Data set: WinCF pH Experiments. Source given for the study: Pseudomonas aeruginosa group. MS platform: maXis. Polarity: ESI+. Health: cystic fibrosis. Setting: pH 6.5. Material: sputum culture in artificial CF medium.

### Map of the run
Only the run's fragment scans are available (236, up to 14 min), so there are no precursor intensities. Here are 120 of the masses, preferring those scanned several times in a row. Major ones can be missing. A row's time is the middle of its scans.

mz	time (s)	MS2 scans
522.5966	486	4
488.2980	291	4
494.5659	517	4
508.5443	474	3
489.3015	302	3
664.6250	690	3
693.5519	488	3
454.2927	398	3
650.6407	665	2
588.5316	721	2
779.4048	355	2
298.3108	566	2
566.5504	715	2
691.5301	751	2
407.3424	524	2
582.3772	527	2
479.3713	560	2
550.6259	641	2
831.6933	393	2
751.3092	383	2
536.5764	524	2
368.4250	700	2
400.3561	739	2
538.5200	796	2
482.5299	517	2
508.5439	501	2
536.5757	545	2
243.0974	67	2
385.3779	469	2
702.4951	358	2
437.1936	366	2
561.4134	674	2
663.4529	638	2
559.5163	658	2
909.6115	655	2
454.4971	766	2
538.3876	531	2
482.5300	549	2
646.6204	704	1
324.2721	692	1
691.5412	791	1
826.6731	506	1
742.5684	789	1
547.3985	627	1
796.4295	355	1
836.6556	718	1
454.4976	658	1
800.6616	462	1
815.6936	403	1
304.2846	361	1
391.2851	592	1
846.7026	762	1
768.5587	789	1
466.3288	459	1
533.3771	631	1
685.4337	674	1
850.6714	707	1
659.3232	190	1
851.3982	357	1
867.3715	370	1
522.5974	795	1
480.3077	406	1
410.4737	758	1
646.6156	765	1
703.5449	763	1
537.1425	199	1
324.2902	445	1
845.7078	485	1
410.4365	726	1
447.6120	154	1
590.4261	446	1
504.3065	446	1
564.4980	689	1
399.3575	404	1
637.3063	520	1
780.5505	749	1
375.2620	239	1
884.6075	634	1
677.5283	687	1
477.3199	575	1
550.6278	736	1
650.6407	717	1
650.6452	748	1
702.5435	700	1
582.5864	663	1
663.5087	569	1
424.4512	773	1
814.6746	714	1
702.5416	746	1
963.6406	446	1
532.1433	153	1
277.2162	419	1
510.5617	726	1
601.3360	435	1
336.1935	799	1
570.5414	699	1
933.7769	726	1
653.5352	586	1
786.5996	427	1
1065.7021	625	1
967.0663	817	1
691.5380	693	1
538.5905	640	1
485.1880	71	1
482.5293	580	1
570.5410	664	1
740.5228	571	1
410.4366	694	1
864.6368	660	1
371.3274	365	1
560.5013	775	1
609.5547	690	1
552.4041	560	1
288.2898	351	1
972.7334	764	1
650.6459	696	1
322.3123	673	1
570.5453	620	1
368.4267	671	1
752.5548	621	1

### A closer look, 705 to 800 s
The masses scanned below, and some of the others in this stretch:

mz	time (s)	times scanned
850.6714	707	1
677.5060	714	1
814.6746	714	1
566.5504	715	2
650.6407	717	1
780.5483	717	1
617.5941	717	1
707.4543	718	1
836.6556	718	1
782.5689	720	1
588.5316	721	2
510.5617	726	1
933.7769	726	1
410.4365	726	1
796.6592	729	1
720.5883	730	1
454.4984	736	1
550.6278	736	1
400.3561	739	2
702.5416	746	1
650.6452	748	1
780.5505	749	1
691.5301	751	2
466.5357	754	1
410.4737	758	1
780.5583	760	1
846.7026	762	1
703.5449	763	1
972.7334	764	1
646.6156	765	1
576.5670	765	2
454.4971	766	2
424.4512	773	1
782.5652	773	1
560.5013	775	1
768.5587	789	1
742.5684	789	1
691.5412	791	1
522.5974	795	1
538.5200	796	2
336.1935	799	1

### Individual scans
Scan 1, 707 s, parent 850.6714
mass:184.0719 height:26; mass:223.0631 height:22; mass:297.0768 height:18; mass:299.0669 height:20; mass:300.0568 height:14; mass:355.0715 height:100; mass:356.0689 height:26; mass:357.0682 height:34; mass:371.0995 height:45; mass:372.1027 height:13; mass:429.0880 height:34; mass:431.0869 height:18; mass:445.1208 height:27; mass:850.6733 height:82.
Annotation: Best ion formula, uncertain: C48H93NNaO9+. Another ion of the same compound would help confirm this.

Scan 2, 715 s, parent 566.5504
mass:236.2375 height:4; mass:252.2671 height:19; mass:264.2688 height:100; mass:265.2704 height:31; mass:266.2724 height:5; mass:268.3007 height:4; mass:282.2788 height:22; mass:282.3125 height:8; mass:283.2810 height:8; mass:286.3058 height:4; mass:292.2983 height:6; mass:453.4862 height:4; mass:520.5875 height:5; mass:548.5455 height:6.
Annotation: Lipid: Cer 18:1;O2/18:0 (C36H71NO3, [M+H]+).
Peak assignments:
292.2983: C20H38N+
282.2788: C18H36NO+
264.2688: C18H34N+
252.2671: C17H34N+
236.2375: C16H30N+

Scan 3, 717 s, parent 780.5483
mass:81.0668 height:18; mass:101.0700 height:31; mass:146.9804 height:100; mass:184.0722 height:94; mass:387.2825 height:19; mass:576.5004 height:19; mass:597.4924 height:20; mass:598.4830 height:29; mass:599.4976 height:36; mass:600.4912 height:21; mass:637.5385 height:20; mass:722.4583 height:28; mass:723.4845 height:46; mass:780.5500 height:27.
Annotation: Best ion formula, uncertain: C44H79NO8P+. A better scan would help confirm this.

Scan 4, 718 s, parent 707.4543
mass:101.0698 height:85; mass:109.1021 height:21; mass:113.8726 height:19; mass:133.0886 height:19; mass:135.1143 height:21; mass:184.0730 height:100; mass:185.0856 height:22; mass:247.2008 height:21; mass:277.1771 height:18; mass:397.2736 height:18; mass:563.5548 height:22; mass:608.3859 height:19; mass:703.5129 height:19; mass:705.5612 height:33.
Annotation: By mass alone: 109.1021 C8H13+, 101.0698 C4H9N2O+. Formula: undetermined. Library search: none.

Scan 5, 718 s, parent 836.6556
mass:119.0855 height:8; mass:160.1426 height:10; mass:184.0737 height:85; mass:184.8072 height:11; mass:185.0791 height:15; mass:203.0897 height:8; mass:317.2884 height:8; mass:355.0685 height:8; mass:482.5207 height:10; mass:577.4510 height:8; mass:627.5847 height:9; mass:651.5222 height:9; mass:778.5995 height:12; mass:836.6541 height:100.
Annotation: Best ion formula, uncertain: C49H91NO7P+. A better scan would help confirm this.
Peak assignments:
836.6541: C49H91NO7P+ precursor
184.0737: C5H15NO4P+
119.0855: C9H11+

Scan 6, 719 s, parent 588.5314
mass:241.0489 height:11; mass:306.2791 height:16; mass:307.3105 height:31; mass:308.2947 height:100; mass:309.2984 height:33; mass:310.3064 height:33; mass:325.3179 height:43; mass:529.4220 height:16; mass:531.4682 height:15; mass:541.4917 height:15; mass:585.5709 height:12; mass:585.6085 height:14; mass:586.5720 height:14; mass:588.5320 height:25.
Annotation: Best ion formula, uncertain: C36H71NNaO3+. Another ion of the same compound would help confirm this.

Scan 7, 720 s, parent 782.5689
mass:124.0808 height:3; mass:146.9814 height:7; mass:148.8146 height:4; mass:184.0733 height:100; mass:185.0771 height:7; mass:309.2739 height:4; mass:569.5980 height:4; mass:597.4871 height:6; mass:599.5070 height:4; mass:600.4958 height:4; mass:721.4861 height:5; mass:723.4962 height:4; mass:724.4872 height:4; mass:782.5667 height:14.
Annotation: Probably PC 36:4, C44H80NO8P, as [M+H]+.
Peak assignments:
782.5667: C44H81NO8P+ precursor
724.4872: C40H71NO8P+
723.4962: C41H72O8P+
184.0733: C5H15NO4P+

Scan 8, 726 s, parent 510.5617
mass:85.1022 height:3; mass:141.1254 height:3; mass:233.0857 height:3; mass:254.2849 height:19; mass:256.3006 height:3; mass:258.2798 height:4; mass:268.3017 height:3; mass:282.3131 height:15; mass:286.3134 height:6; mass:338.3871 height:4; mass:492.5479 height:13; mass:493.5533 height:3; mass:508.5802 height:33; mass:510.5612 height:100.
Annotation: Best ion formula, uncertain: C34H72NO+. A better scan would help confirm this.

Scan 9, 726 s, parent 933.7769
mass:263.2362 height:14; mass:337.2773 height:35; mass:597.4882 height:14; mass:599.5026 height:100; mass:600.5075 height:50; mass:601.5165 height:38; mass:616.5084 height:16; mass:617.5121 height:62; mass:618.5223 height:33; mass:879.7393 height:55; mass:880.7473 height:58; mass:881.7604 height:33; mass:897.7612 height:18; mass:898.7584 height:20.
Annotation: Best ion formula, uncertain: C57H105O9+.
Peak assignments:
898.7584: C57H102O7+•
880.7473: C57H100O6+•
879.7393: C57H99O6+
618.5223: C39H70O5+•
617.5121: C39H69O5+
616.5084: C39H68O5+•
601.5165: C39H69O4+
600.5075: C39H68O4+•
599.5026: C39H67O4+
263.2362: C18H31O+

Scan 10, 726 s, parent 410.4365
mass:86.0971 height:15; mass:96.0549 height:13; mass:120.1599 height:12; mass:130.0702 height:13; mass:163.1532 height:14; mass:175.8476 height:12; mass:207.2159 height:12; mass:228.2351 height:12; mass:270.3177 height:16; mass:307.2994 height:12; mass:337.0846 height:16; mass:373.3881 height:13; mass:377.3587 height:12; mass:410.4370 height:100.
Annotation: Best ion formula, uncertain: C27H56NO+. A better scan would help confirm this.

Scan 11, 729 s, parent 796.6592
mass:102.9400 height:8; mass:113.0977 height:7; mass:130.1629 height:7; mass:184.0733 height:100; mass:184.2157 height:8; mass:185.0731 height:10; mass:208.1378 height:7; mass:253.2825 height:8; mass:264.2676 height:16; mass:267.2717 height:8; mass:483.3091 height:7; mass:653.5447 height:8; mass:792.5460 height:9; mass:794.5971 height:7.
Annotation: Best ion formula, uncertain: C47H91NO6P+. Another ion of the same compound would help confirm this.
Peak assignments:
264.2676: C18H34N+
184.0733: C5H15NO4P+

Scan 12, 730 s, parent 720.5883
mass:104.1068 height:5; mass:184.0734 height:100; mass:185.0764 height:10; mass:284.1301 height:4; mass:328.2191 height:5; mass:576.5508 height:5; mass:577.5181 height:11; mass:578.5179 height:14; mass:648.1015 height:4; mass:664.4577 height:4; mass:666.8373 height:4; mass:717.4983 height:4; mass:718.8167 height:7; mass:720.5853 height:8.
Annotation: [M+H]+ of PC O-32:0, C40H82NO7P (rule-based lipid annotation).
Peak assignments:
720.5853: C40H83NO7P+ precursor
577.5181: C37H69O4+
576.5508: C34H75NO3P+
184.0734: C5H15NO4P+
104.1068: C5H14NO+

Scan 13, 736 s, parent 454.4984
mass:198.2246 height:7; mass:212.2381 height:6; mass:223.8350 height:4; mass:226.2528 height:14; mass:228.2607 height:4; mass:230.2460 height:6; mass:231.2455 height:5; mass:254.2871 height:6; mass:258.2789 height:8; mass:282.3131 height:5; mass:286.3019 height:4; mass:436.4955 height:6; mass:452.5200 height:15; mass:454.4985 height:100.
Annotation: Best ion formula, uncertain: C30H64NO+.

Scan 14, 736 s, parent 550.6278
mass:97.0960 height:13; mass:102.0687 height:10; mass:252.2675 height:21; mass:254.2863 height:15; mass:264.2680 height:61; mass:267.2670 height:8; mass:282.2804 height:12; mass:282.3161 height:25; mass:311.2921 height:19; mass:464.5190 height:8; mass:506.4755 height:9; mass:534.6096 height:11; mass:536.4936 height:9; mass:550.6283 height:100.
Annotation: Best ion formula, uncertain: C38H80N+.

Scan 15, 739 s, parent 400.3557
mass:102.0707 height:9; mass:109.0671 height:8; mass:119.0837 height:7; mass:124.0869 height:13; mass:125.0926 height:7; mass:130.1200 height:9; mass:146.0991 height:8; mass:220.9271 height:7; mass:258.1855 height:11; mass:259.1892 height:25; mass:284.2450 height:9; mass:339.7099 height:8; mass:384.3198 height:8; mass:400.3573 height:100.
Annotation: Formula: undetermined. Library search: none.

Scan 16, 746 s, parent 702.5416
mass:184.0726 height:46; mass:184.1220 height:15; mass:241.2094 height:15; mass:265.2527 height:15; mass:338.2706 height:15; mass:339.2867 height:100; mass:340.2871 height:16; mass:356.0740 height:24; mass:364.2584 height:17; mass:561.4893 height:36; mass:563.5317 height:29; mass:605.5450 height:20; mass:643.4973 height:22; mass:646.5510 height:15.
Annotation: Best ion formula, uncertain: C39H77NO7P+.
Peak assignments:
646.5510: C37H77NO5P+
561.4893: C36H65O4+
364.2584: C18H39NO4P+
339.2867: C21H39O3+
338.2706: C20H36NO3+
265.2527: C18H33O+
184.0726: C5H15NO4P+

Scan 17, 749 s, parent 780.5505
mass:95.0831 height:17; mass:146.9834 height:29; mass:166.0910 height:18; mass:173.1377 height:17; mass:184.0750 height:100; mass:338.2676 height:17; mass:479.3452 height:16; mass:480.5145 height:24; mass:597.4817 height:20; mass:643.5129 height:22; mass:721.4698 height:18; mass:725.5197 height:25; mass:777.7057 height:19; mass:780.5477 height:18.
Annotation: A weak lead: PC 36:5, C44H78NO8P, [M+H]+. A better scan would help confirm this.
Peak assignments:
780.5477: C44H79NO8P+ precursor
480.5145: C32H66NO+
338.2676: C20H36NO3+
184.0750: C12H10NO+
146.9834: C4H4O4P+

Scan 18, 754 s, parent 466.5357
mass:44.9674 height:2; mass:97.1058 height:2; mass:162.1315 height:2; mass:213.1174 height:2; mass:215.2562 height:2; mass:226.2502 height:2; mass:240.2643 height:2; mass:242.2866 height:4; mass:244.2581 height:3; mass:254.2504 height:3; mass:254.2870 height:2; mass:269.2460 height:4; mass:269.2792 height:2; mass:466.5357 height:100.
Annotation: Best ion formula, uncertain: C32H68N+.

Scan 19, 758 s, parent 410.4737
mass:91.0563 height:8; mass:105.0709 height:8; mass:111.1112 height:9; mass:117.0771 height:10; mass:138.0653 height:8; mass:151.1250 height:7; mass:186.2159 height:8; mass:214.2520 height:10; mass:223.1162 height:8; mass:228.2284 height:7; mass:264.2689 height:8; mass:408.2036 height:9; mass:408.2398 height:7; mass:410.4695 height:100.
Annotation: Best ion formula, uncertain: C28H60N+. A better scan would help confirm this.

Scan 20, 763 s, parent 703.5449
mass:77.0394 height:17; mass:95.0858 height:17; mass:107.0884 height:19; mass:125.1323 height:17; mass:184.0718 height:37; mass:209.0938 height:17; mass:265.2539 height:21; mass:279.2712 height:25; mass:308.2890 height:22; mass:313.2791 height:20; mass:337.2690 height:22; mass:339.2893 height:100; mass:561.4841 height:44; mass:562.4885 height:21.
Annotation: Best ion formula, uncertain: C39H77NO7P+. The selected precursor is its M+1 isotope peak.

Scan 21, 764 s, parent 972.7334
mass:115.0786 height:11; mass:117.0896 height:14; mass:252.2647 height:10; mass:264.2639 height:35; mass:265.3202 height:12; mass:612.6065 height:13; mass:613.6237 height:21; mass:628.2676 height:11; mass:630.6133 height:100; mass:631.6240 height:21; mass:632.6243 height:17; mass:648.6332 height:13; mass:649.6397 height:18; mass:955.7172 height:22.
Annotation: The ion is C54H102NO13+. A better scan would help confirm this.

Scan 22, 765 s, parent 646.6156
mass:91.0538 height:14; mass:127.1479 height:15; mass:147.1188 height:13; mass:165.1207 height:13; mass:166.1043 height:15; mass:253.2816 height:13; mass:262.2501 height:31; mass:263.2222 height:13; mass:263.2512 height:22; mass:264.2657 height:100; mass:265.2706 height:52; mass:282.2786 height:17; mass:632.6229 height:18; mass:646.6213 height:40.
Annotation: Level 3: Cer 42:3;O2 | C42H79NO3 | [M+H]+. Sum composition; the individual chains are not resolved.
Peak assignments:
282.2786: C18H36NO+
127.1479: C9H19+
91.0538: C7H7+

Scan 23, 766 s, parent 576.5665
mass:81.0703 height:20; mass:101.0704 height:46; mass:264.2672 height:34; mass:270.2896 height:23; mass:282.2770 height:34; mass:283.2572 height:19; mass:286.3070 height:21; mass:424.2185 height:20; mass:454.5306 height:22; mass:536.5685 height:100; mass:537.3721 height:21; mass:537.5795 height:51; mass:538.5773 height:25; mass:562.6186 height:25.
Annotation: By mass alone: 101.0704 C4H9N2O+, 81.0703 C6H9+. Formula: undetermined. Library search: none.

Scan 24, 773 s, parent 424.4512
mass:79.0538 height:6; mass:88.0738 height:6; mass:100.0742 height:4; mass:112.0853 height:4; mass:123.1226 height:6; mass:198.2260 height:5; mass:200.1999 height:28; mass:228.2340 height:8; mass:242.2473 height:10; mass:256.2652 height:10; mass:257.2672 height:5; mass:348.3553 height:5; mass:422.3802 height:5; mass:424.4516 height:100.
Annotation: Best ion formula, uncertain: C28H58NO+. A better scan would help confirm this.

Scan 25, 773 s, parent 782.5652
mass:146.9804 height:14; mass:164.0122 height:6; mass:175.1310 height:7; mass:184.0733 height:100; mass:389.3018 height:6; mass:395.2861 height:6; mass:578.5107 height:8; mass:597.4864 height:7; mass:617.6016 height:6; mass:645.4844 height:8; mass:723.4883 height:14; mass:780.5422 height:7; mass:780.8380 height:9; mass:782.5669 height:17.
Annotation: Best ion formula, uncertain: C42H82NNaO8P+.
Peak assignments:
782.5669: C42H82NNaO8P+ precursor
723.4883: C39H73NaO8P+
389.3018: C23H42NaO3+

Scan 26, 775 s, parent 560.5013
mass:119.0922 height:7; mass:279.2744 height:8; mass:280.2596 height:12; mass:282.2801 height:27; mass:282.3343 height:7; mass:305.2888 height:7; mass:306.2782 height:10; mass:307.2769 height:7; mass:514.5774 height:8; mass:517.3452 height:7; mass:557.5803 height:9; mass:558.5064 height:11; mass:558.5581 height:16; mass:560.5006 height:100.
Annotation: The ion is C34H67NNaO3+. Another ion of the same compound would help confirm this.

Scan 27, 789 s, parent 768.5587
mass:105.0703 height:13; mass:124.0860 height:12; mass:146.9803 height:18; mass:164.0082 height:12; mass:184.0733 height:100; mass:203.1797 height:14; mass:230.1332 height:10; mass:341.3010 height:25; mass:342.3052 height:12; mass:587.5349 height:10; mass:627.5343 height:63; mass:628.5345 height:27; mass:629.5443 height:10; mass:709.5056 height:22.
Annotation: Best ion formula, uncertain: C43H79NO8P+.
Peak assignments:
709.5056: C40H72NO7P+•
627.5343: C41H71O4+
203.1797: C15H23+
184.0733: C5H15NO4P+
105.0703: C8H9+

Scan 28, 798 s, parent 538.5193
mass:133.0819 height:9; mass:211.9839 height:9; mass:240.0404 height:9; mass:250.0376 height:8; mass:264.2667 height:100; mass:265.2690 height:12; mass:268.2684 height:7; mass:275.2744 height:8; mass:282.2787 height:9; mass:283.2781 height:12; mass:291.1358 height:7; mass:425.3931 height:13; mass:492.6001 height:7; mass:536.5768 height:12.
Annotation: ceramide; Cer 18:1;O2/16:0; C34H67NO3; [M+H]+. Double-bond positions are not determined.
Peak assignments:
282.2787: C18H36NO+
275.2744: C20H35+
264.2667: C18H34N+

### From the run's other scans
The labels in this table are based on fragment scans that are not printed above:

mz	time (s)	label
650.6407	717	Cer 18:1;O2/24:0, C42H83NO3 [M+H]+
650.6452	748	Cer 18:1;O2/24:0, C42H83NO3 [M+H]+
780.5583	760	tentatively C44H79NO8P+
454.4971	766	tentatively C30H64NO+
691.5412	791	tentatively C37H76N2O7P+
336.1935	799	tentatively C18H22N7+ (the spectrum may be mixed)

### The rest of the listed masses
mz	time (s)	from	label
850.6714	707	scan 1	tentatively C48H93NNaO9+
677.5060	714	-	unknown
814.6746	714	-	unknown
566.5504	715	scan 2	Cer 18:1;O2/18:0, C36H71NO3 [M+H]+
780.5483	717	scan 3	tentatively C44H79NO8P+
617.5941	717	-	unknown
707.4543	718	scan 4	unknown
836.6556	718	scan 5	tentatively C49H91NO7P+
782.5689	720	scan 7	likely PC 36:4, C44H80NO8P [M+H]+
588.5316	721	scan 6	tentatively C36H71NNaO3+
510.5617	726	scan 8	tentatively C34H72NO+
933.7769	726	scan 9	tentatively C57H105O9+
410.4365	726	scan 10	tentatively C27H56NO+
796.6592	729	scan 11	tentatively C47H91NO6P+
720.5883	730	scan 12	PC O-32:0, C40H82NO7P [M+H]+
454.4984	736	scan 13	tentatively C30H64NO+
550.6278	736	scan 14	tentatively C38H80N+
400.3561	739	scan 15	unknown
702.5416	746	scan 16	tentatively C39H77NO7P+
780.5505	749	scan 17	tentatively PC 36:5, C44H78NO8P [M+H]+
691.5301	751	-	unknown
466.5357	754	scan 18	tentatively C32H68N+
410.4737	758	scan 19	tentatively C28H60N+
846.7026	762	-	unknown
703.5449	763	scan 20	perhaps an isotope peak of C39H77NO7P+
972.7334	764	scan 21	probably C54H102NO13+
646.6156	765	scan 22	Cer 42:3;O2, C42H79NO3 [M+H]+
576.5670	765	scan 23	unknown
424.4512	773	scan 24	tentatively C28H58NO+
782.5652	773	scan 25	tentatively C42H82NNaO8P+
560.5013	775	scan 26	probably C34H67NNaO3+
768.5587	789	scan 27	tentatively C43H79NO8P+
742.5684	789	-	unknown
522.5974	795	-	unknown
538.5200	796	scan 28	Cer 18:1;O2/16:0, C34H67NO3 [M+H]+